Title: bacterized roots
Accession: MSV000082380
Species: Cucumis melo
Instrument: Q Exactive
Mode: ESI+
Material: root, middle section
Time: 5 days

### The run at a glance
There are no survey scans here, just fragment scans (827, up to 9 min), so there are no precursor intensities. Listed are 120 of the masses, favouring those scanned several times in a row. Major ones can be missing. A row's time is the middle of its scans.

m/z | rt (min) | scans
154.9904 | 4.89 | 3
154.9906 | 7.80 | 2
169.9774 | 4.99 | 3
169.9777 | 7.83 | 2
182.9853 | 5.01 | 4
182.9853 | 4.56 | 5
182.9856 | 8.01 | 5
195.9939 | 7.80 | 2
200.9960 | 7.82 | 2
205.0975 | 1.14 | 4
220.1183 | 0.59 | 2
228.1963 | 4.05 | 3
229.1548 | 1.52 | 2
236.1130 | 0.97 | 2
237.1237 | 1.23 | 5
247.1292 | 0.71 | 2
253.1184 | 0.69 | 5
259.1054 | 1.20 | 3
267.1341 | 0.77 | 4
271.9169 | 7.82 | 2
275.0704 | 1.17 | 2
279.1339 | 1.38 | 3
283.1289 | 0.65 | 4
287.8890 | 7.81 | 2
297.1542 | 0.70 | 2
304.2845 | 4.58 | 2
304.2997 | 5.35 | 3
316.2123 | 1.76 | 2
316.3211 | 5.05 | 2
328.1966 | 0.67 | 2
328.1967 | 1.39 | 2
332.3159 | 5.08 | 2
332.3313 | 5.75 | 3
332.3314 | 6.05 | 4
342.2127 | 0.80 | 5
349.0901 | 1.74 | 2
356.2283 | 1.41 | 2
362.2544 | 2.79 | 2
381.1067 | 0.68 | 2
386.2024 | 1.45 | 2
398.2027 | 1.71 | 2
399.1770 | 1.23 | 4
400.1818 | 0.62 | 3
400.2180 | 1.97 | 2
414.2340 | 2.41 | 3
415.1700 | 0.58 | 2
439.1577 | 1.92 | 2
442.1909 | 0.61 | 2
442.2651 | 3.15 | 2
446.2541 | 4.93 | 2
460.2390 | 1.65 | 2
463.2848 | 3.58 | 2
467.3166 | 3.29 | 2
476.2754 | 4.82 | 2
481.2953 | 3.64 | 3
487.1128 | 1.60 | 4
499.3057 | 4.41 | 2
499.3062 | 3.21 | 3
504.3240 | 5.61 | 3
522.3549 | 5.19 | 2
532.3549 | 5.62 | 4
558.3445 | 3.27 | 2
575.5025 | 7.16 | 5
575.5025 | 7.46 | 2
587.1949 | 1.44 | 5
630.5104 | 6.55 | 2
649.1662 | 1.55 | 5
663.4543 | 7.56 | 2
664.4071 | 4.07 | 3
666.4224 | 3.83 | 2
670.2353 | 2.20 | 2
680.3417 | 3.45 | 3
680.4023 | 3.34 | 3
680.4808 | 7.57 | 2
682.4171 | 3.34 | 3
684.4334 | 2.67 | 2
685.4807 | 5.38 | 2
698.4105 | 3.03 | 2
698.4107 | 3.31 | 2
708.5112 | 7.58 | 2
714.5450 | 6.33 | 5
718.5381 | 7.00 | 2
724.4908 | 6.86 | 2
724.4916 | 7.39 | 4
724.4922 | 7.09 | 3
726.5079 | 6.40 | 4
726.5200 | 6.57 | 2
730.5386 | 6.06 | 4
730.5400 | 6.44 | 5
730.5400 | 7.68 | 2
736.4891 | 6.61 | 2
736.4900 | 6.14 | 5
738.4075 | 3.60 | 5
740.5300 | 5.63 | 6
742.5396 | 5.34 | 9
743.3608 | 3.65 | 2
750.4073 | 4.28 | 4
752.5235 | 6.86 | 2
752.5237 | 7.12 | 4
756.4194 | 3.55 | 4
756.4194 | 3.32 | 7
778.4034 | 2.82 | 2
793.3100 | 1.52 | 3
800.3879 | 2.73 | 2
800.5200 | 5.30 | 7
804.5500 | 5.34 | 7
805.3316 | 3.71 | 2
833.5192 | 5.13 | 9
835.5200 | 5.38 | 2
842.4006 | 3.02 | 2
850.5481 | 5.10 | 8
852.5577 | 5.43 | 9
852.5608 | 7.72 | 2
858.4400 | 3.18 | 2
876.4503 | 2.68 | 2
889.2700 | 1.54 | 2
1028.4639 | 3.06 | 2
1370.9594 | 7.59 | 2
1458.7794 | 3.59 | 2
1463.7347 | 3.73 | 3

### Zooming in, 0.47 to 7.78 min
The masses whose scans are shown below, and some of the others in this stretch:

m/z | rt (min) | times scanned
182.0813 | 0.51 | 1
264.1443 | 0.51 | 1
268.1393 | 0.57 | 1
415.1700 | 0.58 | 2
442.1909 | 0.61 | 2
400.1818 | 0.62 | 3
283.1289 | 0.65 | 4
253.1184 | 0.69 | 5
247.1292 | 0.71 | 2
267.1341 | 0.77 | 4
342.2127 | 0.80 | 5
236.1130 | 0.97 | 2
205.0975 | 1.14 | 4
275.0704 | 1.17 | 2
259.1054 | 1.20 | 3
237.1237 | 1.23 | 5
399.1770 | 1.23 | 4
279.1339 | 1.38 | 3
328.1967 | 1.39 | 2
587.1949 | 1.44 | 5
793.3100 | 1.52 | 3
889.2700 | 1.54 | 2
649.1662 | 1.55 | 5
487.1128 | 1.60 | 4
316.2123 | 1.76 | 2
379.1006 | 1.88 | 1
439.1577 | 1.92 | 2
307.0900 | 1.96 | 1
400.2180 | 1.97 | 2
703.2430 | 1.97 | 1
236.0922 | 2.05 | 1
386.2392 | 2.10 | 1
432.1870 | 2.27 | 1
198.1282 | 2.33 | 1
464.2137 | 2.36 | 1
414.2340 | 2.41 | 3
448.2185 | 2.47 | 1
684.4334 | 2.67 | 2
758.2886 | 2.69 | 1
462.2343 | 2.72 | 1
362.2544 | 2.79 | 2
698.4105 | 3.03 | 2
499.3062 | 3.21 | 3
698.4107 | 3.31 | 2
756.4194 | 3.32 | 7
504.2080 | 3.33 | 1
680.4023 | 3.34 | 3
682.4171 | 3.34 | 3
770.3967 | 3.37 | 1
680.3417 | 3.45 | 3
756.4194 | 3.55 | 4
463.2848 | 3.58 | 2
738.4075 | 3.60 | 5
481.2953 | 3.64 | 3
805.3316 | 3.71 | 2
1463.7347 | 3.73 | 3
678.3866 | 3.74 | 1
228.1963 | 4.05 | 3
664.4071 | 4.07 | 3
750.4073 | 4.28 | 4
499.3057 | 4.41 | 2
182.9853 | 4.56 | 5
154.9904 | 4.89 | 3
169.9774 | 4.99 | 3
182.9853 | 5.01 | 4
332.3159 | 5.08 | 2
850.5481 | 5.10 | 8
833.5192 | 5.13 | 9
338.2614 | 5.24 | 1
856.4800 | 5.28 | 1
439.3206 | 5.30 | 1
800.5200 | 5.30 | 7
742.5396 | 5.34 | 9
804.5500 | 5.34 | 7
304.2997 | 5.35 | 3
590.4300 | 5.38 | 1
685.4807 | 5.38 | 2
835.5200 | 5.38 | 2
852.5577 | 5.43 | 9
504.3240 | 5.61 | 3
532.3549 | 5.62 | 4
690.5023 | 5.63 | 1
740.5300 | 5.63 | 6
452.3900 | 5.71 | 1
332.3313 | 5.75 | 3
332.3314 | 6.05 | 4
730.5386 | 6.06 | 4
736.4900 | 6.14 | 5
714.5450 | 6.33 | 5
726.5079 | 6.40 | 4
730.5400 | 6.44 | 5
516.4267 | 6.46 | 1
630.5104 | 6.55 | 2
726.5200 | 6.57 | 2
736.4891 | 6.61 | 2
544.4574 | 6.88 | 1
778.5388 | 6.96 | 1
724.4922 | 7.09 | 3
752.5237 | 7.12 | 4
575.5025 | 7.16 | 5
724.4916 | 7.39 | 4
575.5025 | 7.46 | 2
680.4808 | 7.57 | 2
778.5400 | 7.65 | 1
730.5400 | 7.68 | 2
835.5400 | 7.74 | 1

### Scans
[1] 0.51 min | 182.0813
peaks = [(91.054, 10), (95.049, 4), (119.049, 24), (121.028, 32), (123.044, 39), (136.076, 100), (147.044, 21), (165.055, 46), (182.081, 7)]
[M+H]+, C9H11NO3, NC(Cc1ccc(O)cc1)C(=O)O, Tyrosine [level 2]. Compound class: Organic acids and derivatives > Carboxylic acids and derivatives.
Peak formulas, by exact mass:
91.054 C7H7+ (loss of C2H5NO3)
95.049 C6H7O+ (loss of C3H5NO2)
119.049 C8H7O+ (loss of CH5NO2)
123.044 C7H7O2+ (loss of C2H5NO)
136.076 C8H10NO+ (loss of CH2O2)
147.044 C9H7O2+ (loss of H2O + NH3)
165.055 C9H9O3+ (loss of NH3)
182.081 precursor

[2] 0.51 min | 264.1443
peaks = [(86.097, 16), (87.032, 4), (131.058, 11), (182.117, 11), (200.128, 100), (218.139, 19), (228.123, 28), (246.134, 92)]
Level 3: related to the [M+H]+ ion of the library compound, CC(C)CC(NC(C=O)C(O)C(O)C(O)CO)C(=O)O, with -CH2O (-30.0106 Da). 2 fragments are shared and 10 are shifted. So [M+H]+ of C11H21NO6. The formula is firmer than the structure.
Peak formulas, by exact mass:
86.097 C5H12N+ (loss of C6H10O6)
182.117 C10H16NO2+
200.128 C10H18NO3+ (loss of CH2O2 + H2O)
218.139 C10H20NO4+ (loss of CH2O2)
228.123 C11H18NO4+ (loss of 2 H2O)
246.134 C11H20NO5+ (loss of H2O)

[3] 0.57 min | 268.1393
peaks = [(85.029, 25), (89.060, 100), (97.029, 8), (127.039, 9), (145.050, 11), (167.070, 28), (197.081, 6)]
Ion C10H22NO7+, likely [M+NH4]+ of C10H18O7; structure open.
Peak formulas, by exact mass:
85.029 C4H5O2+
89.060 C4H9O2+ (loss of C6H13NO5)
97.029 C5H5O2+
127.039 C6H7O3+
145.050 C6H9O4+
167.070 C9H11O3+
197.081 C10H13O4+
Chance of each structure for C10H18O7 [M+NH4]+:
CC(=O)CCOC1OC(CO)C(O)C(O)C1O (in silico): 0.05
3,4-epoxybutyl-alpha-glucopyranoside, OCC1OC(OCCC2CO2)C(O)C(O)C1O: 0.04
CC(=O)C(C)OC1OC(CO)C(O)C(O)C1O (in silico): 0.03
something else: 0.88

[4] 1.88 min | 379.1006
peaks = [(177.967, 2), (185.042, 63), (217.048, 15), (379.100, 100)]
Ion C16H20NaO9+, likely [M+Na]+ of C16H20O9; structure open.
Peak formulas, by exact mass:
185.042 C6H10NaO5+ (loss of C10H10O4)
217.048 C10H10NaO4+ (loss of C6H10O5)
379.100 precursor
Chance of each structure for C16H20O9 [M+Na]+:
Feruloyl Hexoside, COc1cc(C=CC(=O)OC2OC(CO)C(O)C(O)C2O)ccc1O: 0.13
COc1cc(C=CC(=O)O)ccc1OC1OC(CO)C(O)C(O)C1O: 0.09
COc1ccc(C=CC(=O)OC2OC(CO)C(O)C(O)C2O)cc1O: 0.04
COc1ccc(C=CC(=O)O)cc1OC1OC(CO)C(O)C(O)C1O: 0.04
something else: 0.70

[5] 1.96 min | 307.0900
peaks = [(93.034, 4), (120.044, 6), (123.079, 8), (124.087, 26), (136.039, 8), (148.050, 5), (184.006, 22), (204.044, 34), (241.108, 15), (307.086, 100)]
By mass alone: 124.087 C6H10N3+, 93.034 C6H5O+.

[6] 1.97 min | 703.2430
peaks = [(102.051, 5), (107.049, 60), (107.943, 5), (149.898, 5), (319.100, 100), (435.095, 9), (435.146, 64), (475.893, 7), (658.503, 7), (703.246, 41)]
Ion C29H44NaO18+, likely [M+Na]+ of C29H44O18; structure open.
Peak formulas, by exact mass:
107.049 C7H7O+
319.100 C11H20NaO9+
435.095 C11H24NaO16+
435.146 C16H28NaO12+
703.246 precursor

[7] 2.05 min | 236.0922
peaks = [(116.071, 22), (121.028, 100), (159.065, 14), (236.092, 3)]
Ion C12H14NO4+, likely [M+H]+ of C12H13NO4; structure open.
Peak formulas, by exact mass:
116.071 C5H10NO2+ (loss of C7H4O2)
121.028 C7H5O2+ (loss of C5H9NO2)
159.065 C7H11O4+ (loss of C5H3N)
236.092 precursor

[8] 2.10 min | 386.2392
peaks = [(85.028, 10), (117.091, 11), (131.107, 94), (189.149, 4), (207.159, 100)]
Ion C16H36NO9+, likely [M+NH4]+ of C16H32O9; structure open.
Peak formulas, by exact mass:
85.028 C4H5O2+
117.091 C6H13O2+
131.107 C7H15O2+
207.159 C10H23O4+ (loss of C6H13NO5)

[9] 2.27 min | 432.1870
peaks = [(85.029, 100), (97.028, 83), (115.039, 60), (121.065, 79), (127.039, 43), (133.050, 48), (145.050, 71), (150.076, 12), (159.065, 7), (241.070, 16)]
Ion C19H30NO10+, likely [M+NH4]+ of C19H26O10; structure open.
Peak formulas, by exact mass:
85.029 C4H5O2+
97.028 C5H5O2+
115.039 C5H7O3+
121.065 C8H9O+
127.039 C6H7O3+
133.050 C5H9O4+
145.050 C6H9O4+
150.076 C5H12NO4+
159.065 C7H11O4+
241.070 C11H13O6+ (loss of C8H17NO4)
Chance of each structure for C19H26O10 [M+NH4]+:
Ptelatoside A, C=Cc1ccc(OC2OC(COC3OCC(O)C(O)C3O)C(O)C(O)C2O)cc1: 0.18
C=Cc1ccc(OC2OC(COC3OCC(O)(CO)C3O)C(O)C(O)C2O)cc1: 0.10
something else: 0.72

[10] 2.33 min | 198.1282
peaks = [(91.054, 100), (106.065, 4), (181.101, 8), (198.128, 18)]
The ion is C14H16N+. Class: Benzene and substituted derivatives.
Peak formulas, by exact mass:
91.054 C7H7+ (loss of C7H9N)
181.101 C14H13+ (loss of NH3)
198.128 precursor

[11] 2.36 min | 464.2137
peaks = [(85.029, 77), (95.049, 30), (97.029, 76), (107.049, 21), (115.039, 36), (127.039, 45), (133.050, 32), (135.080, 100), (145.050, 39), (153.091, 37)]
Ion C20H34NO11+, likely [M+NH4]+ of C20H30O11; structure open.
Peak formulas, by exact mass:
85.029 C4H5O2+
95.049 C6H7O+
97.029 C5H5O2+
107.049 C7H7O+
115.039 C5H7O3+
127.039 C6H7O3+
133.050 C5H9O4+
135.080 C9H11O+
145.050 C6H9O4+
153.091 C9H13O2+

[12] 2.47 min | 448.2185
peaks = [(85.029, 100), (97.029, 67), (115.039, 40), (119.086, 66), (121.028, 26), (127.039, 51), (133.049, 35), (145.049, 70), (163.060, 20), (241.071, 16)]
Ion C20H34NO10+, likely [M+NH4]+ of C20H30O10; structure open.
Peak formulas, by exact mass:
85.029 C4H5O2+
97.029 C5H5O2+
115.039 C5H7O3+
119.086 C9H11+
121.028 C7H5O2+
127.039 C6H7O3+
133.049 C5H9O4+
145.049 C6H9O4+
163.060 C6H11O5+
241.071 C11H13O6+
Chance of each structure for C20H30O10 [M+NH4]+:
CC(COC1OC(COC2OCC(O)C(O)C2O)C(O)C(O)C1O)c1ccccc1 (in silico): 0.09
OC1COC(OCC2OC(OCCCc3ccccc3)C(O)C(O)C2O)C(O)C1O (in silico): 0.03
something else: 0.88

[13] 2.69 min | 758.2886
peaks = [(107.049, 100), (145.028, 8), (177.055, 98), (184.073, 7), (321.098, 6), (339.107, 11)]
Ion C34H48NO18+, likely [M+NH4]+ of C34H44O18; structure open.
Peak formulas, by exact mass:
107.049 C7H7O+
145.028 C9H5O2+
177.055 C10H9O3+
321.098 C16H17O7+
339.107 C16H19O8+
Chance of each structure for C34H44O18 [M+NH4]+:
COc1cc(C=CC(=O)OC(C)(C)C(OC2OC(CO)C(O)C(O)C2O)C(=O)OCc2ccc(OC3OC(CO)C(O)C(O)C3O)cc2)ccc1O: 0.24
something else: 0.76

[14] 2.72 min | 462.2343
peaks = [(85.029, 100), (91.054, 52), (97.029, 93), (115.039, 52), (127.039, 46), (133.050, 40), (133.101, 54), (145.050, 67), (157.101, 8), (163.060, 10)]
Ion C21H36NO10+, likely [M+NH4]+ of C21H32O10; structure open.
Peak formulas, by exact mass:
85.029 C4H5O2+
91.054 C7H7+
97.029 C5H5O2+
115.039 C5H7O3+
127.039 C6H7O3+
133.050 C5H9O4+
133.101 C10H13+
145.050 C6H9O4+
157.101 C12H13+
163.060 C6H11O5+
Chance of each structure for C21H32O10 [M+NH4]+:
CC(C)c1ccc(COC2OC(COC3OCC(O)(CO)C3O)C(O)C(O)C2O)cc1 (in silico): 0.15
CC(C)c1ccc(COC2OC(COC3OCC(O)C(O)C3O)C(O)C(O)C2O)cc1: 0.11
something else: 0.74

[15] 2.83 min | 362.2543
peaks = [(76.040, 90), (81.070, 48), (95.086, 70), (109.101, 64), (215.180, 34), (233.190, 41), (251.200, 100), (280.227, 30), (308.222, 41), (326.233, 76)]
Ion C18H36NO6+, likely [M+H]+ of C18H35NO6; structure open. Class: Carboxylic acids and derivatives.
Peak formulas, by exact mass:
76.040 C2H6NO2+
81.070 C6H9+
95.086 C7H11+
109.101 C8H13+
215.180 C16H23+
233.190 C16H25O+
251.200 C16H27O2+
280.227 C17H30NO2+
308.222 C18H30NO3+ (loss of 3 H2O)
326.233 C18H32NO4+ (loss of 2 H2O)
Chance of each structure for C18H35NO6 [M+H]+:
O=C(O)CNC(=O)CCCCCCCC(O)C(O)CCCCCCO (in silico): 0.16
something else: 0.84

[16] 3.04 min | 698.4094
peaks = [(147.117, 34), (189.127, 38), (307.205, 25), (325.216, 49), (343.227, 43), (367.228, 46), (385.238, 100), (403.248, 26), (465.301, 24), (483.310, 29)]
Ion C36H60NO12+, likely [M+NH4]+ of C36H56O12; structure open. Class: Steroids and steroid derivatives.
Peak formulas, by exact mass:
147.117 C11H15+
189.127 C13H17O+
307.205 C22H27O+
325.216 C22H29O2+
343.227 C22H31O3+
367.228 C24H31O3+
385.238 C24H33O4+
403.248 C24H35O5+
Chance of each structure for C36H56O12 [M+NH4]+:
CC(C)(O)C=CC(O)C(C)(O)C1C(O)CC2(C)C3CC=C4C(CC(OC5OC(CO)C(O)C(O)C5O)C(=O)C4(C)C)C3(C)C(=O)CC12C (in silico): 0.11
CC1(C)C(=O)C(OC2OC(CO)C(O)C(O)C2O)CC2C1=CCC1C2(C)C(=O)CC2(C)C(C3(C)OC(C(C)(C)O)CC3O)C(O)CC12C: 0.06
CC(=CC1CC(C)(O)C2C(CC3(C)C4C(O)C=C5C(CC(OC6OC(CO)C(O)C(O)C6O)C(O)C5(C)C)C4(C)C(=O)CC23C)O1)CO: 0.04
something else: 0.79

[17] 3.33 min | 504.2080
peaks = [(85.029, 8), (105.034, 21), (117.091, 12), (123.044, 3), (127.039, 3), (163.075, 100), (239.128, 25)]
C22H34NO12+ fits the precursor's mass; [M+NH4]+ of C22H30O12. Structure not assigned.
Peak formulas, by exact mass:
85.029 C4H5O2+
105.034 C7H5O+
117.091 C6H13O2+
163.075 C10H11O2+
239.128 C13H19O4+

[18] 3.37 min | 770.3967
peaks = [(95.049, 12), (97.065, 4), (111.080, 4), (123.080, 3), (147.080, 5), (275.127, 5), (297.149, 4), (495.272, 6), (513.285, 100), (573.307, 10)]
Ion C38H60NO15+, likely [M+NH4]+ of C38H56O15; structure open.
Peak formulas, by exact mass:
95.049 C6H7O+
97.065 C6H9O+
111.080 C7H11O+
147.080 C10H11O+
275.127 C16H19O4+
297.149 C19H21O3+
513.285 C30H41O7+
573.307 C32H45O9+ (loss of C6H15NO6)

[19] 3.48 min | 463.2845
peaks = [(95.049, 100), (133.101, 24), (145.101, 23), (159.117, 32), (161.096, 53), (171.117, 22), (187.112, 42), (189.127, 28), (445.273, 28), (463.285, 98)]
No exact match. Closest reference: 3-Epi-Isocucurbitacin D, CC(C)(O)C=CC(=O)C(C)(O)C1C(O)CC2(C)C3CC=C4C(CC(=O)C(O)C4(C)C)C3(C)C(=O)CC12C ([M+H-2H2O]+ 481.2949), shifted by -18.0106 (-H2O). 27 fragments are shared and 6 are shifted. That gives C30H39O4+. The formula is firmer than the structure.
Peak formulas, by exact mass:
95.049 C6H7O+
133.101 C10H13+
145.101 C11H13+
159.117 C12H15+
161.096 C11H13O+
171.117 C13H15+
187.112 C13H15O+
189.127 C13H17O+
445.273 C30H37O3+ (loss of H2O)
463.285 precursor

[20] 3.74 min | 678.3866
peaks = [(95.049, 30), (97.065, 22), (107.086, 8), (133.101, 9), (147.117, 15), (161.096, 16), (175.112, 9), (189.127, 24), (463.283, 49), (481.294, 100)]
Ion C36H56NO11+, likely [M+NH4]+ of C36H52O11; structure open. Class: Steroids and steroid derivatives.
Peak formulas, by exact mass:
95.049 C6H7O+
97.065 C6H9O+
107.086 C8H11+
133.101 C10H13+
147.117 C11H15+
161.096 C11H13O+
175.112 C12H15O+
189.127 C13H17O+
481.294 C30H41O5+ (loss of C6H15NO6)

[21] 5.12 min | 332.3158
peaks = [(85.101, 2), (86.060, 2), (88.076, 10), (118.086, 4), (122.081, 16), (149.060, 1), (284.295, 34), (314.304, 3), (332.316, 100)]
Ion formula probably C19H42NO3+.
Peak formulas, by exact mass:
85.101 C6H13+
86.060 C4H8NO+
88.076 C4H10NO+
118.086 C5H12NO2+
122.081 C4H12NO3+
284.295 C18H38NO+ (loss of CH4O2)
314.304 C19H40NO2+ (loss of H2O)
332.316 precursor

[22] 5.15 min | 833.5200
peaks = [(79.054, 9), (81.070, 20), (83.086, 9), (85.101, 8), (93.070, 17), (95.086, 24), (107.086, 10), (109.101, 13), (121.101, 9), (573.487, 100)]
A weak lead: PI 34:3, C43H77O13P, [M+H]+.
Peak formulas, by exact mass:
79.054 C6H7+
81.070 C6H9+
83.086 C6H11+
85.101 C6H13+
93.070 C7H9+
95.086 C7H11+
107.086 C8H11+
109.101 C8H13+
121.101 C9H13+
573.487 C37H65O4+

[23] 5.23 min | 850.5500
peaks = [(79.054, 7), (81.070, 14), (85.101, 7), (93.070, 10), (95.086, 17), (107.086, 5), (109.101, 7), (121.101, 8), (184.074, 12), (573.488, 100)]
Appears at about the same time as scan 22, and together they fit one molecule, C43H77O13P, as [M+H]+ there and [M+NH4]+ here. Going by this scan only: By mass alone: 121.101 C9H13+, 109.101 C8H13+, 107.086 C8H11+, 95.086 C7H11+, 93.070 C7H9+, 85.101 C6H13+, 81.070 C6H9+, 79.054 C6H7+.

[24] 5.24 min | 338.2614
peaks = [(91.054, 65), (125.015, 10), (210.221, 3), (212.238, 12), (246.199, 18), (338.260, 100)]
Ion C21H37ClN+, likely [M]+ of C21H37ClN; structure open. Class: Benzene and substituted derivatives.
Peak formulas, by exact mass:
91.054 C7H7+
125.015 C7H6Cl+
210.221 C14H28N+ (loss of C7H9Cl)
212.238 C14H30N+ (loss of C7H7Cl)
246.199 C14H29ClN+ (loss of C7H8)
338.260 precursor

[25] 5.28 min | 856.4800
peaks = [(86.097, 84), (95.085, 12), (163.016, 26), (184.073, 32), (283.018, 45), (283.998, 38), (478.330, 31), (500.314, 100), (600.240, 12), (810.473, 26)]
Losses from the precursor: CH2O2 to 810.473. By mass alone: 95.085 C7H11+, 86.097 C5H12N+.

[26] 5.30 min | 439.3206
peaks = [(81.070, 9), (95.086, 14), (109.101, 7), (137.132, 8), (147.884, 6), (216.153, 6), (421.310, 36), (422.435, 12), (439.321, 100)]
The ion is C29H43O3+.
Peak formulas, by exact mass:
81.070 C6H9+
95.086 C7H11+
109.101 C8H13+
137.132 C10H17+
421.310 C29H41O2+ (loss of H2O)
439.321 precursor

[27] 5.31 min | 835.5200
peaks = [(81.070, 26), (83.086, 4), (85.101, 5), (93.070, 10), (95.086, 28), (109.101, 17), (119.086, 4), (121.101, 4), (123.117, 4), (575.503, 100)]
By mass alone: 109.101 C8H13+, 95.086 C7H11+, 93.070 C7H9+, 81.070 C6H9+.

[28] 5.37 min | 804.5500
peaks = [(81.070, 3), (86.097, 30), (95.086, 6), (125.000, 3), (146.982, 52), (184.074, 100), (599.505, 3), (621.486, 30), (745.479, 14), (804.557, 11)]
[M+H]+ of PC 38:7, C46H78NO8P.
Peak formulas, by exact mass:
86.097 C5H12N+
95.086 C7H11+
184.074 C5H15NO4P+
745.479 C43H70O8P+ (loss of C3H9N)
804.557 precursor

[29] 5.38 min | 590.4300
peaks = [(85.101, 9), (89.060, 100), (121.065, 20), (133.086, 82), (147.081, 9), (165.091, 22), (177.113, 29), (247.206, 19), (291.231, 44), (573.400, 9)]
Tentatively CCCCCCCCCc1ccc(OCCOCCOCCOCCOCCOCCOCCOCCO)cc1 or a related isomer (C31H56O9, [M+NH4]+). Class: Phenol ethers.
Peak formulas, by exact mass:
85.101 C6H13+
121.065 C8H9O+
147.081 C10H11O+
165.091 C10H13O2+
247.206 C17H27O+
291.231 C19H31O2+
573.400 C31H57O9+ (loss of NH3)
Chance of each structure for C31H56O9 [M+NH4]+:
CCCCCCCCCc1ccc(OCCOCCOCCOCCOCCOCCOCCOCCO)cc1: 0.30
CCCCCCC(C)(C)c1ccc(OCCOCCOCCOCCOCCOCCOCCOCCO)cc1: 0.20
something else: 0.50

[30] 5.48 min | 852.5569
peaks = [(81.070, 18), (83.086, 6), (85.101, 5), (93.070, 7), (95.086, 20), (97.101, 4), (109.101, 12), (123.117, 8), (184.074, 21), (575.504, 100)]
The ion is C43H83NO13P+. Class: Glycerophospholipids.
Peak formulas, by exact mass:
81.070 C6H9+
83.086 C6H11+
85.101 C6H13+
93.070 C7H9+
95.086 C7H11+
97.101 C7H13+
109.101 C8H13+
123.117 C9H15+
184.074 C5H15NO4P+
575.504 C37H67O4+

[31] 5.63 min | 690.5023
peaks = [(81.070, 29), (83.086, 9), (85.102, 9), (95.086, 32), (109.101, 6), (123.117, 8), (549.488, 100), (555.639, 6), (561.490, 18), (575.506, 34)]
By mass alone: 123.117 C9H15+, 109.101 C8H13+, 95.086 C7H11+, 85.102 C6H13+, 83.086 C6H11+, 81.070 C6H9+.

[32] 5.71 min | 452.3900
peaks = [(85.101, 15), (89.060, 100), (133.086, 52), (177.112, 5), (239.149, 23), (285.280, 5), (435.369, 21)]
By mass alone: 133.086 C6H13O3+, 89.060 C4H9O2+, 85.101 C6H13+. Often a marker: 133.086 (polyethylene glycol unit), 89.060 (polyethylene glycol unit); isomers are possible.

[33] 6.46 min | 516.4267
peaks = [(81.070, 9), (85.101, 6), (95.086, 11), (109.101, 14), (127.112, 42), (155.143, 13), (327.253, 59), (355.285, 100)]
Ion C29H58NO6+, likely [M+NH4]+ of C29H54O6; structure open. Class: Glycerolipids.
Peak formulas, by exact mass:
81.070 C6H9+
85.101 C6H13+
95.086 C7H11+
109.101 C8H13+
127.112 C8H15O+
155.143 C10H19O+
327.253 C19H35O4+ (loss of C10H23NO2)
355.285 C21H39O4+ (loss of C8H19NO2)

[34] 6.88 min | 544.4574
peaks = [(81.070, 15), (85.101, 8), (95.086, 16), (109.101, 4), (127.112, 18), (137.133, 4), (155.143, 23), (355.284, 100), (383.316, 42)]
Ion C31H62NO6+, likely [M+NH4]+ of C31H58O6; structure open. Class: Glycerolipids.
Peak formulas, by exact mass:
81.070 C6H9+
85.101 C6H13+
95.086 C7H11+
127.112 C8H15O+
155.143 C10H19O+
355.284 C21H39O4+ (loss of C10H23NO2)
383.316 C23H43O4+ (loss of C8H19NO2)

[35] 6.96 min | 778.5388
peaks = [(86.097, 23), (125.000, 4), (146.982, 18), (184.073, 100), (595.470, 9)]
The ion is C42H78NNaO8P+. Class: Glycerophospholipids.
Peak formulas, by exact mass:
86.097 C5H12N+
146.982 C2H5NaO4P+

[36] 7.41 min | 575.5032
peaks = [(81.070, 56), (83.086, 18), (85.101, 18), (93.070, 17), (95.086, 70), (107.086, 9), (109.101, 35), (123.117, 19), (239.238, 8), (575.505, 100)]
The ion is best explained as C37H67O4+.
Peak formulas, by exact mass:
81.070 C6H9+
83.086 C6H11+
85.101 C6H13+
93.070 C7H9+
95.086 C7H11+
107.086 C8H11+
109.101 C8H13+
123.117 C9H15+
239.238 C16H31O+
575.505 precursor

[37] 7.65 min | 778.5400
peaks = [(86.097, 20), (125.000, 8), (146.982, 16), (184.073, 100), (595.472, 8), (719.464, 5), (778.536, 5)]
The ion is C42H78NNaO8P+. Class: Glycerophospholipids.
Peak formulas, by exact mass:
86.097 C5H12N+
146.982 C2H5NaO4P+
719.464 C39H69NaO8P+ (loss of C3H9N)
778.536 precursor

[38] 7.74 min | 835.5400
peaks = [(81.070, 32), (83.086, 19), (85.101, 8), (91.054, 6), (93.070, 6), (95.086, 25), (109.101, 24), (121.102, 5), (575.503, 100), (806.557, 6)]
By mass alone: 121.102 C9H13+, 109.101 C8H13+, 95.086 C7H11+, 93.070 C7H9+, 91.054 C7H7+, 85.101 C6H13+, 83.086 C6H11+, 81.070 C6H9+.

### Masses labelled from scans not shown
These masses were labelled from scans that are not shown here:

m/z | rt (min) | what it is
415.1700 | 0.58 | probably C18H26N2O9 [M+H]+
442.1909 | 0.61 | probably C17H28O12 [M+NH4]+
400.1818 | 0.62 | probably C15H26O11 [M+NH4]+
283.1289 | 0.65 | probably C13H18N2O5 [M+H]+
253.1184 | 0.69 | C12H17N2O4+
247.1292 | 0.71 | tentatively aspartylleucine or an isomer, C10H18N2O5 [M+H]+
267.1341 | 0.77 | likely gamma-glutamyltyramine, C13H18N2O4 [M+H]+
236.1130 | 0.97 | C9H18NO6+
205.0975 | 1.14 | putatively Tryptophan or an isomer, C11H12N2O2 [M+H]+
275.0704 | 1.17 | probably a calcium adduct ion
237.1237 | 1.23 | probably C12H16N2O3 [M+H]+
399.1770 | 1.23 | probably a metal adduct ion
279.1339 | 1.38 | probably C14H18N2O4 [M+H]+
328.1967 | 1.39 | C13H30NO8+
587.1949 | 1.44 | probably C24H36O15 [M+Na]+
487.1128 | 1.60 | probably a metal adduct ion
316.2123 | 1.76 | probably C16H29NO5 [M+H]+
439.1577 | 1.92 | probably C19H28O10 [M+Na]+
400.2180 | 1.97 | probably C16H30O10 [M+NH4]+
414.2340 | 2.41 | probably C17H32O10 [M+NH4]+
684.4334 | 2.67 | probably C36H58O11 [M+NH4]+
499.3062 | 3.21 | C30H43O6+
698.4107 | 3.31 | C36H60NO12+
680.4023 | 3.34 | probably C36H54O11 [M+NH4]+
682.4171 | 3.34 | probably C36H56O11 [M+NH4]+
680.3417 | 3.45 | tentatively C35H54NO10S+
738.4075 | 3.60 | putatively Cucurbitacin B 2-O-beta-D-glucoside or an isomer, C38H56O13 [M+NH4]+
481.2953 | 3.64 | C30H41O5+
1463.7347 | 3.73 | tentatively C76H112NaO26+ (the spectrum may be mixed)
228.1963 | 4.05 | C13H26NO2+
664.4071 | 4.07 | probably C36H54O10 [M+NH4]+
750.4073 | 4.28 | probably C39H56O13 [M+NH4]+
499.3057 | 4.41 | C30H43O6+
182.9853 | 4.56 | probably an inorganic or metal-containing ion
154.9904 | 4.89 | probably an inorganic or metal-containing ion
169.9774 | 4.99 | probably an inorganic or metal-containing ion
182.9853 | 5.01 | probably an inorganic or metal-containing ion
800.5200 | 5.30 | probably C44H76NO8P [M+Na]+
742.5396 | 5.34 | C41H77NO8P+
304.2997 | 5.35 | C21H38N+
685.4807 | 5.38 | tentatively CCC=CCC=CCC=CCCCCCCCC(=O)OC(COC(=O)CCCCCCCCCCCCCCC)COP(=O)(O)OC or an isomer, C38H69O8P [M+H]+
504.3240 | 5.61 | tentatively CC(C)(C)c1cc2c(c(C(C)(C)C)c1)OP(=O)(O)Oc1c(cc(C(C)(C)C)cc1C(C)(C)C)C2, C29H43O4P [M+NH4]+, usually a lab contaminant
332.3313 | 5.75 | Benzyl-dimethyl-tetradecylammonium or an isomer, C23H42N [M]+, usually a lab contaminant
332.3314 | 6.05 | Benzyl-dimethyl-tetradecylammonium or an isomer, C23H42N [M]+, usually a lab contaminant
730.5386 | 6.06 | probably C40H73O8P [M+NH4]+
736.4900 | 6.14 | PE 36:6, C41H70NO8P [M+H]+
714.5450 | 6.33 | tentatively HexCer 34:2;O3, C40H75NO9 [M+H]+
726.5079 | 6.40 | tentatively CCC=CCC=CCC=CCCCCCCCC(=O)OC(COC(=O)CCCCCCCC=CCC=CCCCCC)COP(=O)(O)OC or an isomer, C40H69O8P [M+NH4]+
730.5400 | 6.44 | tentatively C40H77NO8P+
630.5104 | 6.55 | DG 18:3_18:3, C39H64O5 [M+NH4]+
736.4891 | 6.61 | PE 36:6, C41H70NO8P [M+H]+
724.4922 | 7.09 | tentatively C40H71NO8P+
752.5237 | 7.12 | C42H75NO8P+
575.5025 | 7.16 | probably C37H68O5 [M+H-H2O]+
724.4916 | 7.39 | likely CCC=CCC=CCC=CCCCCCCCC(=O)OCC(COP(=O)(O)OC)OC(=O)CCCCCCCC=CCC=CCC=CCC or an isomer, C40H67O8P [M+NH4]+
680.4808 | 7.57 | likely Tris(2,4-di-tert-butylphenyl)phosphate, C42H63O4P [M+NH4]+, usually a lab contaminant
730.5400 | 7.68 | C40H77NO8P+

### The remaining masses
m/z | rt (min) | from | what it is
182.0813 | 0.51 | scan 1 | putatively Tyrosine, C9H11NO3 [M+H]+
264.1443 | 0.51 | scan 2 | probably C11H21NO6 [M+H]+
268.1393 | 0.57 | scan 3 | probably C10H18O7 [M+NH4]+
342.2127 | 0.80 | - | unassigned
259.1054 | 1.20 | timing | probably [M+Na]+ of the molecule that gives 237.1237 (C12H16N2O3)
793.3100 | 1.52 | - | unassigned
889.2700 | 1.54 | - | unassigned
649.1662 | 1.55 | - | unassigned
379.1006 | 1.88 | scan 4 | probably C16H20O9 [M+Na]+
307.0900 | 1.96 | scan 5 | unassigned
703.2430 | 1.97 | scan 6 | probably C29H44O18 [M+Na]+
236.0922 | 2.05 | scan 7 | probably C12H13NO4 [M+H]+
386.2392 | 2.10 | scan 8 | probably C16H32O9 [M+NH4]+
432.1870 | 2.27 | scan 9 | probably C19H26O10 [M+NH4]+
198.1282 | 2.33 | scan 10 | C14H16N+
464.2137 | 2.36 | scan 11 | probably C20H30O11 [M+NH4]+
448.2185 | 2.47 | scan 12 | probably C20H30O10 [M+NH4]+
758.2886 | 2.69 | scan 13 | probably C34H44O18 [M+NH4]+
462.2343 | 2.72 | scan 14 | probably C21H32O10 [M+NH4]+
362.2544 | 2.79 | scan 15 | probably C18H35NO6 [M+H]+
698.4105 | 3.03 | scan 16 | probably C36H56O12 [M+NH4]+
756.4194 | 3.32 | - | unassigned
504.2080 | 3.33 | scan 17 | probably C22H30O12 [M+NH4]+
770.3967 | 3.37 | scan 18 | probably C38H56O15 [M+NH4]+
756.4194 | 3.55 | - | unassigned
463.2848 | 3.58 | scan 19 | C30H39O4+
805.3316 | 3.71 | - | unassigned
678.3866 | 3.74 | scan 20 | probably C36H52O11 [M+NH4]+
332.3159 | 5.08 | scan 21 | tentatively C19H42NO3+
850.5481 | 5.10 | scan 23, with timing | probably [M+NH4]+ of the molecule that gives 833.5192 (tentatively PI 34:3)
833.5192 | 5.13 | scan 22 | tentatively PI 34:3, C43H77O13P [M+H]+
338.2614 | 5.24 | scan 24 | probably C21H37ClN [M]+
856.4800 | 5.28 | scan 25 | unassigned
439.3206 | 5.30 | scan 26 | C29H43O3+
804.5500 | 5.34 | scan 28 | PC 38:7, C46H78NO8P [M+H]+
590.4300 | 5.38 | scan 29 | tentatively CCCCCCCCCc1ccc(OCCOCCOCCOCCOCCOCCOCCOCCO)cc1 or an isomer, C31H56O9 [M+NH4]+, usually a lab contaminant
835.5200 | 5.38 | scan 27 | unassigned
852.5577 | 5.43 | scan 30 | C43H83NO13P+
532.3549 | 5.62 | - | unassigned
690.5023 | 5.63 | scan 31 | unassigned
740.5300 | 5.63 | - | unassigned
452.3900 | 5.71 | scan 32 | unassigned
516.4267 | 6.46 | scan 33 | probably C29H54O6 [M+NH4]+
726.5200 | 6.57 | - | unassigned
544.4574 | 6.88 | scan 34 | probably C31H58O6 [M+NH4]+
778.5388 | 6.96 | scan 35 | C42H78NNaO8P+
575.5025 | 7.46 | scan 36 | C37H67O4+
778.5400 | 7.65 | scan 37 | C42H78NNaO8P+
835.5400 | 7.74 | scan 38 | unassigned

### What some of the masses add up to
- At 1.23 min, 2 masses probably come from one molecule, C12H16N2O3: 237.1237 [M+H]+ and 259.1054 [M+Na]+.
- At 5.13 min, 2 masses probably come from one molecule, tentatively PI 34:3 (C43H77O13P): 833.5192 [M+H]+ and 850.5481 [M+NH4]+.